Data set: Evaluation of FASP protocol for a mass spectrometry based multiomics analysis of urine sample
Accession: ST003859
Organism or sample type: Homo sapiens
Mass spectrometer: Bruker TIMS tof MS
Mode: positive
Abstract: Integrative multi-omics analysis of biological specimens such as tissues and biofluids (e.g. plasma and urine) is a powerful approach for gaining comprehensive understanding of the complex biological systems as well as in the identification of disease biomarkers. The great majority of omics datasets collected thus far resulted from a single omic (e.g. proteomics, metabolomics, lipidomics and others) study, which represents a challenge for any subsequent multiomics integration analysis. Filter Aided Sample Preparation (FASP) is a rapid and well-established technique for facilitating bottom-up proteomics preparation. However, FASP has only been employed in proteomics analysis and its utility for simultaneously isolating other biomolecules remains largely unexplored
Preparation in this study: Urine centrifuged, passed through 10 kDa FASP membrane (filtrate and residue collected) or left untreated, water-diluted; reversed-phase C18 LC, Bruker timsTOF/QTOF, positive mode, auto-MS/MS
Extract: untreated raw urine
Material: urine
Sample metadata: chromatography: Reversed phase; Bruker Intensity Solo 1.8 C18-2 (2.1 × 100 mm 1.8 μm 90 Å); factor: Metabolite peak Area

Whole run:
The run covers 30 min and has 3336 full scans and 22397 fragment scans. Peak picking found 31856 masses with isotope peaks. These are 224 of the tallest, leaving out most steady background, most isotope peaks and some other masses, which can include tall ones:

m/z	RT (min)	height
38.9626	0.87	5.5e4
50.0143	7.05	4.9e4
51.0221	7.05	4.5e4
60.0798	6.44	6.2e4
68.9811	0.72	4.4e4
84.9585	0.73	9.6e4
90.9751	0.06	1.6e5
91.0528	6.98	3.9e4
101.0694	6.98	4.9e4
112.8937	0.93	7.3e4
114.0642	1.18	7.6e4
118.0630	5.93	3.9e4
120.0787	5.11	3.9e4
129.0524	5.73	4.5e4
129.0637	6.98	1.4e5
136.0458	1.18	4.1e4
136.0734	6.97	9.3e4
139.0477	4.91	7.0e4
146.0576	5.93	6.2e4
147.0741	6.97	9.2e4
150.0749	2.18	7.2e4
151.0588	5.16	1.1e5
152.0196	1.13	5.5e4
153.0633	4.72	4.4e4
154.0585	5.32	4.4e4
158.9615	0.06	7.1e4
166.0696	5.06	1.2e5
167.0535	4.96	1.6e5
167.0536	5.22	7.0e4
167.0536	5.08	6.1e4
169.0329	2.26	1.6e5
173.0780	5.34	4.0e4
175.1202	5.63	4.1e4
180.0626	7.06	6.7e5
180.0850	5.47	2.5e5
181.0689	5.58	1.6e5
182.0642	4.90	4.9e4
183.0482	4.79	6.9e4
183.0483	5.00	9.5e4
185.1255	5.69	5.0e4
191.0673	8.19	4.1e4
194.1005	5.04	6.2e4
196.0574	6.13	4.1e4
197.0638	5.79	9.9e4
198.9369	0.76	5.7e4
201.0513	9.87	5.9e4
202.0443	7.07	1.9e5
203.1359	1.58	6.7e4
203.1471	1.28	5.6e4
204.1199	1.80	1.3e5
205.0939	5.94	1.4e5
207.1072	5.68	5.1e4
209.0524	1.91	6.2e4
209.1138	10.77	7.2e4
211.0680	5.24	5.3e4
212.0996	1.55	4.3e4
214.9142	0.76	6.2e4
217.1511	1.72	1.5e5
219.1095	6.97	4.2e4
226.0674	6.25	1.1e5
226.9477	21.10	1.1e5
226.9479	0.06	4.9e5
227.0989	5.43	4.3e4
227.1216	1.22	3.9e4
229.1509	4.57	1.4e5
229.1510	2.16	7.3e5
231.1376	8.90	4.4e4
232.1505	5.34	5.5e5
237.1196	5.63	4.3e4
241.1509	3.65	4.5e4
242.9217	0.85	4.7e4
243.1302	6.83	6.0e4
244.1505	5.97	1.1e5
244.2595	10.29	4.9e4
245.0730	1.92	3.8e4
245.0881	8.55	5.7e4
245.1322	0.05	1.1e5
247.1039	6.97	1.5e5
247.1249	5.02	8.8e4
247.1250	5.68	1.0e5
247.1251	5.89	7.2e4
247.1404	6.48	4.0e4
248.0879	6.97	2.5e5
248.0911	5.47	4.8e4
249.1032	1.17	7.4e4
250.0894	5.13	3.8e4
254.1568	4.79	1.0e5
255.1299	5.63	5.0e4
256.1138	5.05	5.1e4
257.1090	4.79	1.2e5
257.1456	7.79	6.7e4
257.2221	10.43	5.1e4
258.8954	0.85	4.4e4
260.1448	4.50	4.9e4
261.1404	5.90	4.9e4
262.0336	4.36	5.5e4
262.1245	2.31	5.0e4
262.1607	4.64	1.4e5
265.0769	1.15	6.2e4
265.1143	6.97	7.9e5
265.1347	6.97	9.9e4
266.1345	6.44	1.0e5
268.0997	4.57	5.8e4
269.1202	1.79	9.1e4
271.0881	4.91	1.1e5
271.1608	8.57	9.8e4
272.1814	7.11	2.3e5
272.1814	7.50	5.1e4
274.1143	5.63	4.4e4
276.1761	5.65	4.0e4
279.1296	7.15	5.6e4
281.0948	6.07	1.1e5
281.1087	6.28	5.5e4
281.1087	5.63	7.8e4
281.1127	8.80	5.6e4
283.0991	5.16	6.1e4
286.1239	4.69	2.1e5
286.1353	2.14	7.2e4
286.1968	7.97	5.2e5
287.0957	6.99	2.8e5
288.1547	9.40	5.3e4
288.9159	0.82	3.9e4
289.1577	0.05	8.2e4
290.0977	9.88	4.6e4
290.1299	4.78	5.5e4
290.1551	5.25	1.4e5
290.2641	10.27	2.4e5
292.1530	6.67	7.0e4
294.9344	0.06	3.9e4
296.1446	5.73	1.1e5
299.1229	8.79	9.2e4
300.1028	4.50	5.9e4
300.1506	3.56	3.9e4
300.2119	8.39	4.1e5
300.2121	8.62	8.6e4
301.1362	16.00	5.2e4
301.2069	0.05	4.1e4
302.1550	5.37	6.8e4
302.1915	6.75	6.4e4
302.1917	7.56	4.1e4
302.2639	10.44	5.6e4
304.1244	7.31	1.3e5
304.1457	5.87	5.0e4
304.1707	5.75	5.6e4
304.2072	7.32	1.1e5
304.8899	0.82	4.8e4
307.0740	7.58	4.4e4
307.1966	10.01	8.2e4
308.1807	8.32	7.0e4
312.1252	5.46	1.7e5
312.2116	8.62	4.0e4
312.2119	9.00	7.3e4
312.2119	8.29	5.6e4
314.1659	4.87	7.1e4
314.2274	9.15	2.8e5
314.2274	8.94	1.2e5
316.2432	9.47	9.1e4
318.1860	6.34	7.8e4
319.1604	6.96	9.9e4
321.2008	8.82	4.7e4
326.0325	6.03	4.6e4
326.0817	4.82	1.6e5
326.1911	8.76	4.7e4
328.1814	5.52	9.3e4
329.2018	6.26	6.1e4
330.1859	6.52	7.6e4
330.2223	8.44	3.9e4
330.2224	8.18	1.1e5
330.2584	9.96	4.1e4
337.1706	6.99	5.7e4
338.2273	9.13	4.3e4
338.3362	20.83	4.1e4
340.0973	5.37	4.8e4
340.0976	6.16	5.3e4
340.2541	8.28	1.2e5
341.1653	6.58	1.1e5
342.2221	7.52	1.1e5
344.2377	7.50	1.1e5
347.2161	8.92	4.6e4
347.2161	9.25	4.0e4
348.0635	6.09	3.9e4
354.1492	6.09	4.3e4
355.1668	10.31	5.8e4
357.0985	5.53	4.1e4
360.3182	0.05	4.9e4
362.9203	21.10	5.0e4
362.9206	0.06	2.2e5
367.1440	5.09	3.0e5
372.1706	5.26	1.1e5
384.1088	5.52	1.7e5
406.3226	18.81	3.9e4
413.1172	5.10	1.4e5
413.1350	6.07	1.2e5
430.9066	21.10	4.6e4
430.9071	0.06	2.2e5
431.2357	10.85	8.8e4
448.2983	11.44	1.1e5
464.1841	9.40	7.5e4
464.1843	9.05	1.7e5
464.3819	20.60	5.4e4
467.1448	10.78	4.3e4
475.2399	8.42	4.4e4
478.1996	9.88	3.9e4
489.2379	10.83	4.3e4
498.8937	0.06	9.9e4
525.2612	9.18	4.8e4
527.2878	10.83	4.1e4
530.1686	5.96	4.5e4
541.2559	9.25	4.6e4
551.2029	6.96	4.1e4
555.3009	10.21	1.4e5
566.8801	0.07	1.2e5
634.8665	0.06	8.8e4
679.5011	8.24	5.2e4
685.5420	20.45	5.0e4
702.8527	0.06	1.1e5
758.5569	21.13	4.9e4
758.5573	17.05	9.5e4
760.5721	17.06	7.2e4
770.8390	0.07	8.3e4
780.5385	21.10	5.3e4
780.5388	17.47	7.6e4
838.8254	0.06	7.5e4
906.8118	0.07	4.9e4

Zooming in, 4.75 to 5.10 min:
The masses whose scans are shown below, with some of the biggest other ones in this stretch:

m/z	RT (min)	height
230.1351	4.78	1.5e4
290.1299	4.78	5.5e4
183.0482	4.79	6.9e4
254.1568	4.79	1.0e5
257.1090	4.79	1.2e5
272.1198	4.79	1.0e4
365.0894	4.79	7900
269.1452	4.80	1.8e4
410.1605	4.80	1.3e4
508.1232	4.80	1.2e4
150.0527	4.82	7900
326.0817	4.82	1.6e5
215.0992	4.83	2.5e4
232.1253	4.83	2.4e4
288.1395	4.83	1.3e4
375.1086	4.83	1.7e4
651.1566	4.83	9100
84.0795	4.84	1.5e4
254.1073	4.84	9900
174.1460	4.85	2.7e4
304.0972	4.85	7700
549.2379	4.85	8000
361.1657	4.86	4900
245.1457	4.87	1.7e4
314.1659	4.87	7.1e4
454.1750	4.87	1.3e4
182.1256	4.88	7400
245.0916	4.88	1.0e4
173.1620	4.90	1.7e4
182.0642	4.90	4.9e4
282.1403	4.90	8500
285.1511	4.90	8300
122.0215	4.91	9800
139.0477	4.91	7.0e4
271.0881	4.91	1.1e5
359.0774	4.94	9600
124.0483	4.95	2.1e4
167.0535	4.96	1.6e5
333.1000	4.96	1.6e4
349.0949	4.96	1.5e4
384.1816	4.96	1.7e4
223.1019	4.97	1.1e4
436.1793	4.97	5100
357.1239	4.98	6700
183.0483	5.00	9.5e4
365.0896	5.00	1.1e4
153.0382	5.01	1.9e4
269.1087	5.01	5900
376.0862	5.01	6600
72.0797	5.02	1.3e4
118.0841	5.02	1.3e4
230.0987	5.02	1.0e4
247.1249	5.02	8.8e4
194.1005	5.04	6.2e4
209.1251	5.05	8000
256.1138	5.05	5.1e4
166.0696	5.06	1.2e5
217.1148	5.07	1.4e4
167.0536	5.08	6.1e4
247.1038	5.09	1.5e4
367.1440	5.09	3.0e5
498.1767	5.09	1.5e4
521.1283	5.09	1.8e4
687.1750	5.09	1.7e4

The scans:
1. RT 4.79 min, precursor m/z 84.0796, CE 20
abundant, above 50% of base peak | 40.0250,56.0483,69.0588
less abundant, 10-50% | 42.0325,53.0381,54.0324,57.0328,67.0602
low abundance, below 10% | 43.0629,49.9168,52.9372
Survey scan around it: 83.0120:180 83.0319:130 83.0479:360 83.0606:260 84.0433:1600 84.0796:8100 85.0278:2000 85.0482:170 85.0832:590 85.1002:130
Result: Tentative composition C5H10N+. May be an in-source fragment. Confidence 0.75.
Peak formulas, by exact mass:
  m/z 56.0483 C3H6N+
  m/z 54.0324 C3H4N+
  m/z 53.0381 C4H5+
  m/z 42.0325 C2H4N+

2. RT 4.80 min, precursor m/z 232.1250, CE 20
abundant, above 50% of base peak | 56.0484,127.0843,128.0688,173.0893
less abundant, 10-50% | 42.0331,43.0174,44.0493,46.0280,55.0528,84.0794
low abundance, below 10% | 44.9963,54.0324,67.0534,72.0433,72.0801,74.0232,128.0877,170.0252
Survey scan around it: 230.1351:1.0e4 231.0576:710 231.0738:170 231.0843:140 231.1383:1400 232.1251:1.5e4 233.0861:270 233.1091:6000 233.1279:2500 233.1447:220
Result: [M+H]+ of C9H17N3O4; a weak lead is N-acetylhomocitrulline, CC(=O)NC(CCCCNC(N)=O)C(=O)O or something close to it. Confidence 0.51.
Chance of each structure for C9H17N3O4 [M+H]+:
  N-acetylhomocitrulline, CC(=O)NC(CCCCNC(N)=O)C(=O)O (0.41)
  CC(=O)NC(=O)NCCCCC(N)C(=O)O (in silico) (0.04)
  not listed (0.55)
Peak formulas, by exact mass:
  m/z 173.0893 C7H13N2O3+
  m/z 128.0688 C6H10NO2+
  m/z 127.0843 C6H11N2O+
  m/z 84.0794 C5H10N+
  m/z 74.0232 C2H4NO2+
  m/z 72.0801 C4H10N+
  m/z 72.0433 C3H6NO+
  m/z 67.0534 C5H7+
  m/z 56.0484 C3H6N+
  m/z 55.0528 C4H7+
  m/z 54.0324 C3H4N+
  m/z 46.0280 CH4NO+
  m/z 44.9963 CHO2+
  m/z 44.0493 C2H6N+
  m/z 43.0174 C2H3O+
  m/z 42.0331 C2H4N+

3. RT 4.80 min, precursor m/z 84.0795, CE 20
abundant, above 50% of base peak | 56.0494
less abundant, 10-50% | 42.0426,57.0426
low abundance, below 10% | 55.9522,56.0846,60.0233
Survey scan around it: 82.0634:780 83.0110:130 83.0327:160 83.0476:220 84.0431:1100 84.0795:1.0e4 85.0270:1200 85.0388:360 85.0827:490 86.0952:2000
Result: Appears at about the same time as scan 2, which has this ion among its fragments, so it may be a piece formed before the scan. From this scan alone: Tentative composition C5H10N+. May be an in-source fragment. Confidence 0.73.
Peak formulas, by exact mass:
  m/z 56.0494 C3H6N+

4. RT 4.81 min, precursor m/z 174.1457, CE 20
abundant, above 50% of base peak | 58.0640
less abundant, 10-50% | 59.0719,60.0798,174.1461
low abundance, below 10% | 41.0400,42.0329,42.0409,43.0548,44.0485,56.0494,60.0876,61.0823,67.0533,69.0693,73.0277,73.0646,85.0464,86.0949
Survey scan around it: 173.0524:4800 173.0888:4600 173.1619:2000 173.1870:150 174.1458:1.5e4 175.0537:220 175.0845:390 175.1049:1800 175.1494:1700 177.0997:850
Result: C9H20NO2+; most likely C9H19NO2 as [M+H]+. No structure assigned. Confidence 0.73. Class: Carboxylic acids and derivatives.
Chance of each structure for C9H19NO2 [M+H]+:
  [(1S)-1-carboxy-3-methylbutyl]-trimethylazanium, CC(C)CC(C(=O)[O-])[N+](C)(C)C (0.25)
  1-carboxypentyl(trimethyl)azanium, CCCCC(C(=O)[O-])[N+](C)(C)C (in silico) (0.03)
  not listed (0.72)
Peak formulas, by exact mass:
  m/z 174.1461 precursor
  m/z 73.0277 C3H5O2+
  m/z 69.0693 C5H9+
  m/z 60.0798 C3H10N+
  m/z 58.0640 C3H8N+
  m/z 56.0494 C3H6N+
  m/z 44.0485 C2H6N+
  m/z 43.0548 C3H7+
  m/z 42.0329 C2H4N+

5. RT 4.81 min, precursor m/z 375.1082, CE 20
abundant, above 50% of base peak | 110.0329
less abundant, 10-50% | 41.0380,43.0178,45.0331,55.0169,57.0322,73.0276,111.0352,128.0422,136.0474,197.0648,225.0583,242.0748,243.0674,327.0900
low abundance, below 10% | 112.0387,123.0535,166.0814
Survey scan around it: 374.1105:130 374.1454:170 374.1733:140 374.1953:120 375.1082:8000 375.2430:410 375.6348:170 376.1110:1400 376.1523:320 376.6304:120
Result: Tentative composition C13H19N4O9+. This scan alone may not settle the call. Confidence 0.70.
Chance of each structure for C13H18N4O9 [M+H]+:
  Nc1c(C(=O)NC(CC(=O)O)C(=O)O)ncn1C1OC(CO)C(O)C1O (0.32)
  not listed (0.68)
Peak formulas, by exact mass:
  m/z 327.0900 C12H15N4O7+
  m/z 243.0674 C7H15O9+
  m/z 242.0748 C9H12N3O5+
  m/z 166.0814 C4H12N3O4+
  m/z 123.0535 C6H7N2O+
  m/z 110.0329 C4H4N3O+
  m/z 73.0276 C3H5O2+
  m/z 57.0322 C3H5O+
  m/z 55.0169 C3H3O+
  m/z 45.0331 C2H5O+
  m/z 43.0178 C2H3O+
  m/z 41.0380 C3H5+

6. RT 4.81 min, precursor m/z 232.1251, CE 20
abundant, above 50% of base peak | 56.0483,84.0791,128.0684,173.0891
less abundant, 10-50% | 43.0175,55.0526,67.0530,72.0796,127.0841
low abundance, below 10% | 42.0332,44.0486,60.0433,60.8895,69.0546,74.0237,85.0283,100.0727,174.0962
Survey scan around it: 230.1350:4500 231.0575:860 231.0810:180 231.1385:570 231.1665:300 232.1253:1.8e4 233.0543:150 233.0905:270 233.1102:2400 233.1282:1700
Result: [M+H]+ of C9H17N3O4; a weak lead is N-acetylhomocitrulline, CC(=O)NC(CCCCNC(N)=O)C(=O)O or something close to it. Confidence 0.51.
Chance of each structure for C9H17N3O4 [M+H]+:
  N-acetylhomocitrulline, CC(=O)NC(CCCCNC(N)=O)C(=O)O (0.41)
  CC(=O)NC(=O)NCCCCC(N)C(=O)O (in silico) (0.04)
  not listed (0.55)
Peak formulas, by exact mass:
  m/z 173.0891 C7H13N2O3+
  m/z 128.0684 C6H10NO2+
  m/z 127.0841 C6H11N2O+
  m/z 85.0283 C4H5O2+
  m/z 84.0791 C5H10N+
  m/z 74.0237 C2H4NO2+
  m/z 72.0796 C4H10N+
  m/z 67.0530 C5H7+
  m/z 60.0433 C2H6NO+
  m/z 56.0483 C3H6N+
  m/z 55.0526 C4H7+
  m/z 44.0486 C2H6N+
  m/z 43.0175 C2H3O+
  m/z 42.0332 C2H4N+

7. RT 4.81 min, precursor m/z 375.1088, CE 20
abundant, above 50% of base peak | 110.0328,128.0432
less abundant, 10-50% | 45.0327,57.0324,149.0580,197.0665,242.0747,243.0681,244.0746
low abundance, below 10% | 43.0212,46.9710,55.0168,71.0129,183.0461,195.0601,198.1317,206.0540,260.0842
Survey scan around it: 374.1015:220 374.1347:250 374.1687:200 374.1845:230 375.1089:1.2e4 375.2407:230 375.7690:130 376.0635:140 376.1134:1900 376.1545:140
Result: Tentative composition C13H19N4O9+. This scan alone may not settle the call. Confidence 0.72.
Chance of each structure for C13H18N4O9 [M+H]+:
  Nc1c(C(=O)NC(CC(=O)O)C(=O)O)ncn1C1OC(CO)C(O)C1O (0.32)
  not listed (0.68)
Peak formulas, by exact mass:
  m/z 244.0746 C5H14N3O8+
  m/z 243.0681 C7H15O9+
  m/z 242.0747 C9H12N3O5+
  m/z 206.0540 C9H8N3O3+
  m/z 195.0601 C5H11N2O6+
  m/z 149.0580 C9H9O2+
  m/z 128.0432 C4H6N3O2+
  m/z 110.0328 C4H4N3O+
  m/z 71.0129 C3H3O2+
  m/z 57.0324 C3H5O+
  m/z 55.0168 C3H3O+
  m/z 45.0327 C2H5O+

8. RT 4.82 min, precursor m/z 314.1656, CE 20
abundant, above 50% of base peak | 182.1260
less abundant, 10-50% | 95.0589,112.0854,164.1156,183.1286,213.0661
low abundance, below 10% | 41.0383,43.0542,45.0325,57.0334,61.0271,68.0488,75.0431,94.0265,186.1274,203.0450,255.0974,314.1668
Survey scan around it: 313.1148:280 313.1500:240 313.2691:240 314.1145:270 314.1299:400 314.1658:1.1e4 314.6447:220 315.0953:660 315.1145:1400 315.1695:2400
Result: C14H24N3O5+; most likely C14H23N3O5 as [M+H]+. No structure assigned. Confidence 0.88.
Peak formulas, by exact mass:
  m/z 314.1668 precursor
  m/z 255.0974 C11H15N2O5+
  m/z 182.1260 C9H16N3O+
  m/z 164.1156 C9H14N3+
  m/z 112.0854 C5H10N3+
  m/z 95.0589 C5H7N2+
  m/z 75.0431 C3H7O2+
  m/z 68.0488 C4H6N+
  m/z 57.0334 C3H5O+
  m/z 45.0325 C2H5O+
  m/z 43.0542 C3H7+
  m/z 41.0383 C3H5+

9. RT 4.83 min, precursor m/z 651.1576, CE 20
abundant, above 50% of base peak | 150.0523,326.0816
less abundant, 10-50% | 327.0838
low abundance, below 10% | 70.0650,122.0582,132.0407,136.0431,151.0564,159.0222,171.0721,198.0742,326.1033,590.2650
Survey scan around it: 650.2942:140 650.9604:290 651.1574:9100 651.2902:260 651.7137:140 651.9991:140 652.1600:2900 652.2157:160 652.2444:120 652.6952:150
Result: Tentative composition C28H31N2O16+. Confidence 0.75.

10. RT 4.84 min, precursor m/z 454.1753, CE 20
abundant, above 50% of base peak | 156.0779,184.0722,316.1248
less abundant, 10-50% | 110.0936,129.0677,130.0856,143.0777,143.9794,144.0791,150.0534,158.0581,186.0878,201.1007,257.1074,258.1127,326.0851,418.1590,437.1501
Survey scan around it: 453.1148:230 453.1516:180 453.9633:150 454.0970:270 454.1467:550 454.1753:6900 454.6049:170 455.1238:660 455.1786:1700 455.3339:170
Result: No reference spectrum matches. Ranked ion formulas (unconfirmed): C25H25N3NaO4+, score 0.59. Under C25H25N3NaO4+: fragment formulas: 437.1501 C25H22N2NaO4+, 326.0851 C18H13N3NaO2+, 258.1127 C15H16NO3+, 257.1074 C18H13N2+, 156.0779 C9H11NNa+, 143.0777 C4H12N2NaO2+, 130.0856 C6H12NO2+, 110.0936 C5H13NNa+. Neutral losses: NH3 to 437.1501.

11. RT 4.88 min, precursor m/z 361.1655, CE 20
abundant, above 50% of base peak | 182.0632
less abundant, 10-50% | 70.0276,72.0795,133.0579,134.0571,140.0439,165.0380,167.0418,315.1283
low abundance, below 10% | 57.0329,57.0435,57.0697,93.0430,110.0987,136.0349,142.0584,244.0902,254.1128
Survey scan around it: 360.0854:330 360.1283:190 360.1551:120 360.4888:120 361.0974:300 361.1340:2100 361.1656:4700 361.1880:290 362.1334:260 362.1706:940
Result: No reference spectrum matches. No confident formula. Fragments with one fitting formula: 72.0795 C4H10N+, 70.0276 C3H4NO+, 57.0697 C4H9+, 57.0435 C2H5N2+, 57.0329 C3H5O+.

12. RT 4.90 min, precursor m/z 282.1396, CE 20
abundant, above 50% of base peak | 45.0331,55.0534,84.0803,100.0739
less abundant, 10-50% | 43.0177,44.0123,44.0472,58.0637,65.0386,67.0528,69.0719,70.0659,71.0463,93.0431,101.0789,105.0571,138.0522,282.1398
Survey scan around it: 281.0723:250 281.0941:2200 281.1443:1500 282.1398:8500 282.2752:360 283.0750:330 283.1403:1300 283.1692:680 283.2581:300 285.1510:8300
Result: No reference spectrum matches. No confident formula. Fragments with one fitting formula: 84.0803 C5H10N+, 70.0659 C4H8N+, 58.0637 C3H8N+, 55.0534 C4H7+, 45.0331 C2H5O+, 43.0177 C2H3O+.

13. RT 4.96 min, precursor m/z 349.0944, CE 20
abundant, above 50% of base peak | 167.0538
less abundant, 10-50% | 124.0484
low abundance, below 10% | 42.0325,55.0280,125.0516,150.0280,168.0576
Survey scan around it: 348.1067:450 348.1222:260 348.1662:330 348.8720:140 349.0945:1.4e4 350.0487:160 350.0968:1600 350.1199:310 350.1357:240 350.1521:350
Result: Reads as siloxane background ion. Confidence 0.95.

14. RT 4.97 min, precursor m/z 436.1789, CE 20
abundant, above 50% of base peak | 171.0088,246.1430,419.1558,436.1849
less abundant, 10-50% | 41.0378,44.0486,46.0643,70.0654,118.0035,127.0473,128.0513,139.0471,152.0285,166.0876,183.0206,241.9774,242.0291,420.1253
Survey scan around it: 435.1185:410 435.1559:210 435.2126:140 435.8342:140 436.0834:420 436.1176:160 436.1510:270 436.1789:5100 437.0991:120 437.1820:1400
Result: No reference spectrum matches. No confident formula. Neutral losses: NH3 to 419.1558. Fragments with one fitting formula: 70.0654 C4H8N+, 46.0643 C2H8N+, 44.0486 C2H6N+, 41.0378 C3H5+.

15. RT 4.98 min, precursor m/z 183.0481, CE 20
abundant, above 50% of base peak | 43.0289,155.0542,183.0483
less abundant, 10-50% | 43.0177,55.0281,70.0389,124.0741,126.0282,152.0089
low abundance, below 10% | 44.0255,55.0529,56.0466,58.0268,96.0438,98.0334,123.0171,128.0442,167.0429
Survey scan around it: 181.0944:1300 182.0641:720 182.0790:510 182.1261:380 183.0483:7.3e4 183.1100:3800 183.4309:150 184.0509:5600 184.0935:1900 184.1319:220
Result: [M+H]+ of C6H6N4O3, probably 1-methyluric acid, Cn1c(=O)[nH]c2[nH]c(=O)[nH]c2c1=O. Confidence 0.75.
Chance of each structure for C6H6N4O3 [M+H]+:
  1-methyluric acid, Cn1c(=O)[nH]c2[nH]c(=O)[nH]c2c1=O (0.75)
  CN1C(=O)NC(=N)C(=NC=O)C1=O (0.10)
  2-methoxy-7,9-dihydro-1H-purine-6,8-dione, COc1nc2[nH]c(=O)[nH]c2c(=O)[nH]1 (0.04)
  not listed (0.11)
Peak formulas, by exact mass:
  m/z 183.0483 precursor
  m/z 155.0542 C5H7N4O2+
  m/z 128.0442 C4H6N3O2+
  m/z 126.0282 C4H4N3O2+
  m/z 123.0171 C5H3N2O2+
  m/z 98.0334 C3H4N3O+
  m/z 96.0438 C5H6NO+
  m/z 55.0529 C4H7+
  m/z 55.0281 C2H3N2+
  m/z 43.0177 C2H3O+

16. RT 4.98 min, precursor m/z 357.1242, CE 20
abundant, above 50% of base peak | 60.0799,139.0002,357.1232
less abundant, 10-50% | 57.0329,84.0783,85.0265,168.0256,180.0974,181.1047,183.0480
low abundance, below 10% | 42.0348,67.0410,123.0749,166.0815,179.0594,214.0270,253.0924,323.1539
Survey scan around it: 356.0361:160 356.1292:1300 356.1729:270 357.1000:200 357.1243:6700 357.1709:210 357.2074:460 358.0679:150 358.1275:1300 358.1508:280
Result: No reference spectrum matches. No confident formula. Fragments with one fitting formula: 60.0799 C3H10N+, 57.0329 C3H5O+, 42.0348 C2H4N+.

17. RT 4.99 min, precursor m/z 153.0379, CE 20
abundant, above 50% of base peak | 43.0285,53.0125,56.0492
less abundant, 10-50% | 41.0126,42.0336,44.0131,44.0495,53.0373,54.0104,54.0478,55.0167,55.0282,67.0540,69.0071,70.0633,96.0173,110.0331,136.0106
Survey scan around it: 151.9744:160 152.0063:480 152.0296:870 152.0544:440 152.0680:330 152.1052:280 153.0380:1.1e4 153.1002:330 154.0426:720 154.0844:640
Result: C5H5N4O2+; most likely C5H4N4O2 as [M+H]+. No structure assigned. This scan alone may not settle the call. Confidence 0.76.
Chance of each structure for C5H4N4O2 [M+H]+:
  Oxypurinol, O=c1nc2[nH][nH]cc-2c(=O)[nH]1 (0.35)
  2-amino-4-hydroxy-6-oxo-1H-pyrimidine-5-carbonitrile, N#Cc1c(O)nc(N)[nH]c1=O (0.05)
  not listed (0.60)
Peak formulas, by exact mass:
  m/z 110.0331 C4H4N3O+
  m/z 96.0173 C3H2N3O+
  m/z 69.0071 C2HN2O+
  m/z 55.0282 C2H3N2+
  m/z 55.0167 C3H3O+
  m/z 53.0125 C2HN2+
  m/z 44.0131 CH2NO+
  m/z 42.0336 C2H4N+

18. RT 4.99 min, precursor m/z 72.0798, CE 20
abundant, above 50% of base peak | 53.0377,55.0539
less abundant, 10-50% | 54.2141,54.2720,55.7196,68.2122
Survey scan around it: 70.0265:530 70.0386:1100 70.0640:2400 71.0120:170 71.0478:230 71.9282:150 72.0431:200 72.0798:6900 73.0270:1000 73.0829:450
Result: The ion is C4H10N+. May be an in-source fragment.

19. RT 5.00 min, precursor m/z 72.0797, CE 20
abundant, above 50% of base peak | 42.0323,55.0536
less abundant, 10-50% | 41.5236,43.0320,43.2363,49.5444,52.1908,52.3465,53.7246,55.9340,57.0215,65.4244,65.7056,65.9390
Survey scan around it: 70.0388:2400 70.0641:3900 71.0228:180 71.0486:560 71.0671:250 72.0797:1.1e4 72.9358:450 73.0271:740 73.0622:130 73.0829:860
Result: The ion is C4H10N+. May be an in-source fragment. Confidence 0.96.
Peak formulas, by exact mass:
  m/z 55.0536 C4H7+
  m/z 42.0323 C2H4N+

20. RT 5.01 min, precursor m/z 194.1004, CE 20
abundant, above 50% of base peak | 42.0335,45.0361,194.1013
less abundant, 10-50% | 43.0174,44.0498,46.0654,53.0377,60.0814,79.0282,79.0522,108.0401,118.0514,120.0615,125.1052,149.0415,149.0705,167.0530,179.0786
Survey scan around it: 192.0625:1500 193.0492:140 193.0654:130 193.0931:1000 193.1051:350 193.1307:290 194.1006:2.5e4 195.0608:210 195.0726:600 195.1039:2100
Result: Tentative composition C8H12N5O+. This scan alone may not settle the call. Confidence 0.71.
Chance of each structure for C8H11N5O [M+H]+:
  CN(C)c1nc(O)c2c(ncn2C)n1 (0.29)
  2-(dimethylamino)-9-methyl-1H-purin-6-one, CN(C)c1nc2c(ncn2C)c(=O)[nH]1 (0.05)
  not listed (0.66)
Peak formulas, by exact mass:
  m/z 194.1013 precursor
  m/z 79.0282 C4H3N2+
  m/z 53.0377 C4H5+
  m/z 46.0654 C2H8N+
  m/z 44.0498 C2H6N+
  m/z 43.0174 C2H3O+
  m/z 42.0335 C2H4N+

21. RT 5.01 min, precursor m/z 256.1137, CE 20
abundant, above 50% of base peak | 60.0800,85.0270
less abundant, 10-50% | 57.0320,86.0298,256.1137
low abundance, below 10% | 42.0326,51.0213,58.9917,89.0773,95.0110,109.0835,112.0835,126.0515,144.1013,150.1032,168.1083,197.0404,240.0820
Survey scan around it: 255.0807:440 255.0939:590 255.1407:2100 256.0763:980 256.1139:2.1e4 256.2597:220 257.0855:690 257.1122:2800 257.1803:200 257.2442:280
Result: [M+H]+ of C12H17NO5; best candidate, uncertain: 2-furoylcarnitine, C[N+](C)(C)CC(CC(=O)[O-])OC(=O)c1ccco1. This scan alone may not settle the call. Confidence 0.57.
Chance of each structure for C12H17NO5 [M+H]+:
  2-furoylcarnitine, C[N+](C)(C)CC(CC(=O)[O-])OC(=O)c1ccco1 (0.57)
  not listed (0.43)
Peak formulas, by exact mass:
  m/z 256.1137 precursor
  m/z 144.1013 C7H14NO2+
  m/z 95.0110 C5H3O2+
  m/z 85.0270 C4H5O2+
  m/z 60.0800 C3H10N+
  m/z 57.0320 C3H5O+
  m/z 51.0213 C4H3+
  m/z 42.0326 C2H4N+

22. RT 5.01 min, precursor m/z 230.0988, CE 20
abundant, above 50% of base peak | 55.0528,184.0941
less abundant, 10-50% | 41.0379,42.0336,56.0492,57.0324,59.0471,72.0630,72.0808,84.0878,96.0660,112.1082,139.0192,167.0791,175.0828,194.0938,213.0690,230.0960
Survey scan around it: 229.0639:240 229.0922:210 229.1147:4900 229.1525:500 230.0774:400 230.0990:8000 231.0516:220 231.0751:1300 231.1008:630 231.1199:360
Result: Tentative composition C10H16NO5+. This scan alone may not settle the call. Confidence 0.88.
Peak formulas, by exact mass:
  m/z 184.0941 C9H14NO3+
  m/z 72.0808 C4H10N+
  m/z 59.0471 C3H7O+
  m/z 57.0324 C3H5O+
  m/z 56.0492 C3H6N+
  m/z 55.0528 C4H7+
  m/z 42.0336 C2H4N+
  m/z 41.0379 C3H5+

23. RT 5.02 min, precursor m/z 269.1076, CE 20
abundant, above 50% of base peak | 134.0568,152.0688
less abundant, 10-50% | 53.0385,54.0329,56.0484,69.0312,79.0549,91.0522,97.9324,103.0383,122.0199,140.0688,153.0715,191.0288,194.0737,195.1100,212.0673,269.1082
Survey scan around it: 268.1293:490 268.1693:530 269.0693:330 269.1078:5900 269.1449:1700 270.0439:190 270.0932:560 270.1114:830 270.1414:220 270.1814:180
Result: [M+Na]+ of C10H18N2O5; best candidate, uncertain: gamma-glutamylvaline, CC(C)C(NC(=O)CCC(N)C(=O)O)C(=O)O. This ion alone may not settle the call. Confidence 0.64.
Peak formulas, by exact mass:
  m/z 269.1082 precursor
  m/z 195.1100 C8H16N2NaO2+
  m/z 134.0568 C6H9NNaO+
  m/z 122.0199 C4H5NNaO2+
  m/z 103.0383 C4H7O3+
  m/z 79.0549 C6H7+
  m/z 69.0312 C2H6NaO+
  m/z 56.0484 C3H6N+
  m/z 53.0385 C4H5+

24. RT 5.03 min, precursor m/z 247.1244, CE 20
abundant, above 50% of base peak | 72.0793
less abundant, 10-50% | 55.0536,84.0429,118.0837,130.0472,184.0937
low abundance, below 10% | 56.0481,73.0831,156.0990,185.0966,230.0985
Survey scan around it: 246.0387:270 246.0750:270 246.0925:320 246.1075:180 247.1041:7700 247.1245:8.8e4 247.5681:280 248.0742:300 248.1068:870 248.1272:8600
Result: Comes out with scan 23, and together they fit one molecule, C10H18N2O5, as [M+Na]+ there and [M+H]+ here. [M+H]+ of C10H18N2O5, probably gamma-glutamylvaline, CC(C)C(NC(=O)CCC(N)C(=O)O)C(=O)O. Confidence 0.70.
Chance of each structure for C10H18N2O5 [M+H]+:
  gamma-glutamylvaline, CC(C)C(NC(=O)CCC(N)C(=O)O)C(=O)O (0.70)
  2-amino-5-[[(1S)-1-carboxybutyl]amino]-5-oxopentanoic acid, CCCC(NC(=O)CCC(N)C(=O)O)C(=O)O (0.04)
  not listed (0.26)
Peak formulas, by exact mass:
  m/z 230.0985 C10H16NO5+
  m/z 184.0937 C9H14NO3+
  m/z 118.0837 C5H12NO2+
  m/z 84.0429 C4H6NO+
  m/z 72.0793 C4H10N+ valine immonium
  m/z 55.0536 C4H7+

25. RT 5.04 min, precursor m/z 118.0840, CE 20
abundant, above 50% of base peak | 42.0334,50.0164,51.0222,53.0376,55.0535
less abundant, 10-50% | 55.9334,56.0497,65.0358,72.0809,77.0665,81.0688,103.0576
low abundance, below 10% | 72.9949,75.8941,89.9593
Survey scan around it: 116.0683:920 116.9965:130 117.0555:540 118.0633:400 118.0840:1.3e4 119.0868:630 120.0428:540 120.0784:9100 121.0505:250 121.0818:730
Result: Comes out with scan 24, which has this ion among its fragments, so it may be a piece broken off in the ion source. From this scan alone: The ion is C5H12NO2+. Confidence 0.97. Class: Carboxylic acids and derivatives. This scan alone may not settle the call.
Peak formulas, by exact mass:
  m/z 72.0809 C4H10N+
  m/z 56.0497 C3H6N+
  m/z 55.0535 C4H7+
  m/z 53.0376 C4H5+
  m/z 51.0222 C4H3+
  m/z 42.0334 C2H4N+

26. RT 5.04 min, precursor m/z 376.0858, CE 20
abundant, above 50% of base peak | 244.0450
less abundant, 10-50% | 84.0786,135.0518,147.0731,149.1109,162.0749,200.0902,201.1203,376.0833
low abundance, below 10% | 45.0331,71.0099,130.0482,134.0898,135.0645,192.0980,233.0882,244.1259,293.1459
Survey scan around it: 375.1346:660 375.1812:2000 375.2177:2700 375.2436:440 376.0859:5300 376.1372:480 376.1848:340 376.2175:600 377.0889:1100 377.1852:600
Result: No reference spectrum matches. No confident formula. Neutral losses: C5H8O4 to 244.0450. Fragments with one fitting formula: 84.0786 C5H10N+, 45.0331 C2H5O+.

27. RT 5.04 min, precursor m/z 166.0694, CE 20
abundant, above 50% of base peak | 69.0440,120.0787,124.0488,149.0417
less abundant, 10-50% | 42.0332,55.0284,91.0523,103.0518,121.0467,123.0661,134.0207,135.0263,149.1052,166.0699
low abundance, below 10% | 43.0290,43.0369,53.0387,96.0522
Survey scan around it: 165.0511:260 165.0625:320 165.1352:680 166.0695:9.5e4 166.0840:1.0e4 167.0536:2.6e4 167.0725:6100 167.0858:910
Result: Tentative composition C5H12NO5+. May be an in-source fragment.

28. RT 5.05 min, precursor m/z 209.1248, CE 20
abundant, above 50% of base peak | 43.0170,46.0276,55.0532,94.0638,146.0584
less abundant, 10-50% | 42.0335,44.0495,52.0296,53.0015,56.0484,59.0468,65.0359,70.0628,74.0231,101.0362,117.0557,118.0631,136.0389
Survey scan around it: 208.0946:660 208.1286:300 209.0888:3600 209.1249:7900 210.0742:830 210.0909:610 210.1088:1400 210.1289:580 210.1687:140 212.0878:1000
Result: Tentative composition C11H17N2O2+. This scan alone may not settle the call. Confidence 0.68.
Peak formulas, by exact mass:
  m/z 146.0584 C9H8NO+
  m/z 136.0389 C7H6NO2+
  m/z 118.0631 C8H8N+
  m/z 101.0362 C8H5+
  m/z 94.0638 C6H8N+
  m/z 74.0231 C2H4NO2+
  m/z 56.0484 C3H6N+
  m/z 55.0532 C4H7+
  m/z 53.0015 C3HO+
  m/z 46.0276 CH4NO+
  m/z 44.0495 C2H6N+
  m/z 43.0170 C2H3O+
  m/z 42.0335 C2H4N+

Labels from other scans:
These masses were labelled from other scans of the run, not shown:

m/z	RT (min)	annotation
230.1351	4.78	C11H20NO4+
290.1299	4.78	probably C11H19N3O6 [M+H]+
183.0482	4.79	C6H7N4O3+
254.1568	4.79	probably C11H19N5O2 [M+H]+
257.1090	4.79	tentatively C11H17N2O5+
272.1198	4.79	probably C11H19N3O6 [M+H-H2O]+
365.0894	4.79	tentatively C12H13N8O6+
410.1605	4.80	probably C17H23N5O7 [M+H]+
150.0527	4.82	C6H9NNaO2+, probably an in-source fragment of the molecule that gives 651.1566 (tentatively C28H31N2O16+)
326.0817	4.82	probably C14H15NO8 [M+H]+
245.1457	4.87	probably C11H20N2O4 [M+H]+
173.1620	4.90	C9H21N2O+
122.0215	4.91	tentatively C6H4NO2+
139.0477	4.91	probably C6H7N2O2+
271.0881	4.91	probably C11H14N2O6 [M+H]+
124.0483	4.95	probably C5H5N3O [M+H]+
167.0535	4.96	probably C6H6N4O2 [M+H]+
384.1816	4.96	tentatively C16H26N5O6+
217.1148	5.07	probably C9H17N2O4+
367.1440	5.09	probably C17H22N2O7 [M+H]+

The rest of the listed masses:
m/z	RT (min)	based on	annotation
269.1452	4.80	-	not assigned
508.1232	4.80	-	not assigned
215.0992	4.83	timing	probably [M+H-NH3]+ of the molecule that gives 232.1253 (tentatively N-acetylhomocitrulline or an isomer)
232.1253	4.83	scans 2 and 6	tentatively N-acetylhomocitrulline or an isomer, C9H17N3O4 [M+H]+
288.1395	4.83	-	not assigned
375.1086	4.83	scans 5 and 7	tentatively C13H19N4O9+
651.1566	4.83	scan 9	tentatively C28H31N2O16+
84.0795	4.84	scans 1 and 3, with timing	C5H10N+, probably an in-source fragment of the molecule that gives 232.1253 (tentatively N-acetylhomocitrulline or an isomer)
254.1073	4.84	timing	probably [M+Na]+ of the molecule that gives 232.1253 (tentatively N-acetylhomocitrulline or an isomer)
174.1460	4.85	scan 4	probably C9H19NO2 [M+H]+
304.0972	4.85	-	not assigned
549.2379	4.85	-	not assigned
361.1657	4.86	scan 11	not assigned
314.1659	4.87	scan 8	probably C14H23N3O5 [M+H]+
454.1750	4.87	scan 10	not assigned
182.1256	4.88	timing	probably an in-source fragment of the molecule that gives 314.1659 (C14H23N3O5)
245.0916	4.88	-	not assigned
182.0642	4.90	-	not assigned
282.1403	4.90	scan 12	not assigned
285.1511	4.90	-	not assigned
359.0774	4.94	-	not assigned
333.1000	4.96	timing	probably [2M+H]+ of the molecule that gives 167.0535 (C6H6N4O2)
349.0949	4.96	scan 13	probably a siloxane background ion
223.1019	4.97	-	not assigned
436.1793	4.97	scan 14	not assigned
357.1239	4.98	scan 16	not assigned
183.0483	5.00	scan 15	likely 1-methyluric acid, C6H6N4O3 [M+H]+
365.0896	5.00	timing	probably [2M+H]+ of the molecule that gives 183.0483 (likely 1-methyluric acid)
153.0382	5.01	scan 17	probably C5H4N4O2 [M+H]+
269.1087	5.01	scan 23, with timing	probably [M+Na]+ of the molecule that gives 247.1249 (likely gamma-glutamylvaline)
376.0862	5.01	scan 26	not assigned
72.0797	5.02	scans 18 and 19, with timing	C4H10N+, probably an in-source fragment of the molecule that gives 247.1249 (likely gamma-glutamylvaline)
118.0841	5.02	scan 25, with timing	C5H12NO2+, probably an in-source fragment of the molecule that gives 247.1249 (likely gamma-glutamylvaline)
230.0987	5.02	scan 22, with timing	probably [M+H-NH3]+ of the molecule that gives 247.1249 (likely gamma-glutamylvaline)
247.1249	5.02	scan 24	likely gamma-glutamylvaline, C10H18N2O5 [M+H]+
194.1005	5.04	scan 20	tentatively C8H12N5O+
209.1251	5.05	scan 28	tentatively C11H17N2O2+
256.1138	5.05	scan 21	tentatively 2-furoylcarnitine, C12H17NO5 [M+H]+
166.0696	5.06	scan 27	tentatively C5H12NO5+
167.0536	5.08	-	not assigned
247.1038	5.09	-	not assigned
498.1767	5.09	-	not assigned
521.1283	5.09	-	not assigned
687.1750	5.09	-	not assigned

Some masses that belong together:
- At 4.83 min, 4 masses probably come from one molecule, tentatively N-acetylhomocitrulline or an isomer (C9H17N3O4): 232.1253 [M+H]+, 254.1073 [M+Na]+, 215.0992 [M+H-NH3]+ and 84.0795 fragment.
- At 4.87 min, 2 masses probably come from one molecule, C14H23N3O5: 314.1659 [M+H]+ and 182.1256 fragment.
- At 4.96 min, 2 masses probably come from one molecule, C6H6N4O2: 167.0535 [M+H]+ and 333.1000 [2M+H]+.
- At 5.00 min, 2 masses probably come from one molecule, likely 1-methyluric acid (C6H6N4O3): 183.0483 [M+H]+ and 365.0896 [2M+H]+.
- At 5.02 min, 5 masses probably come from one molecule, likely gamma-glutamylvaline (C10H18N2O5): 247.1249 [M+H]+, 269.1087 [M+Na]+, 230.0987 [M+H-NH3]+, 72.0797 fragment and 118.0841 fragment.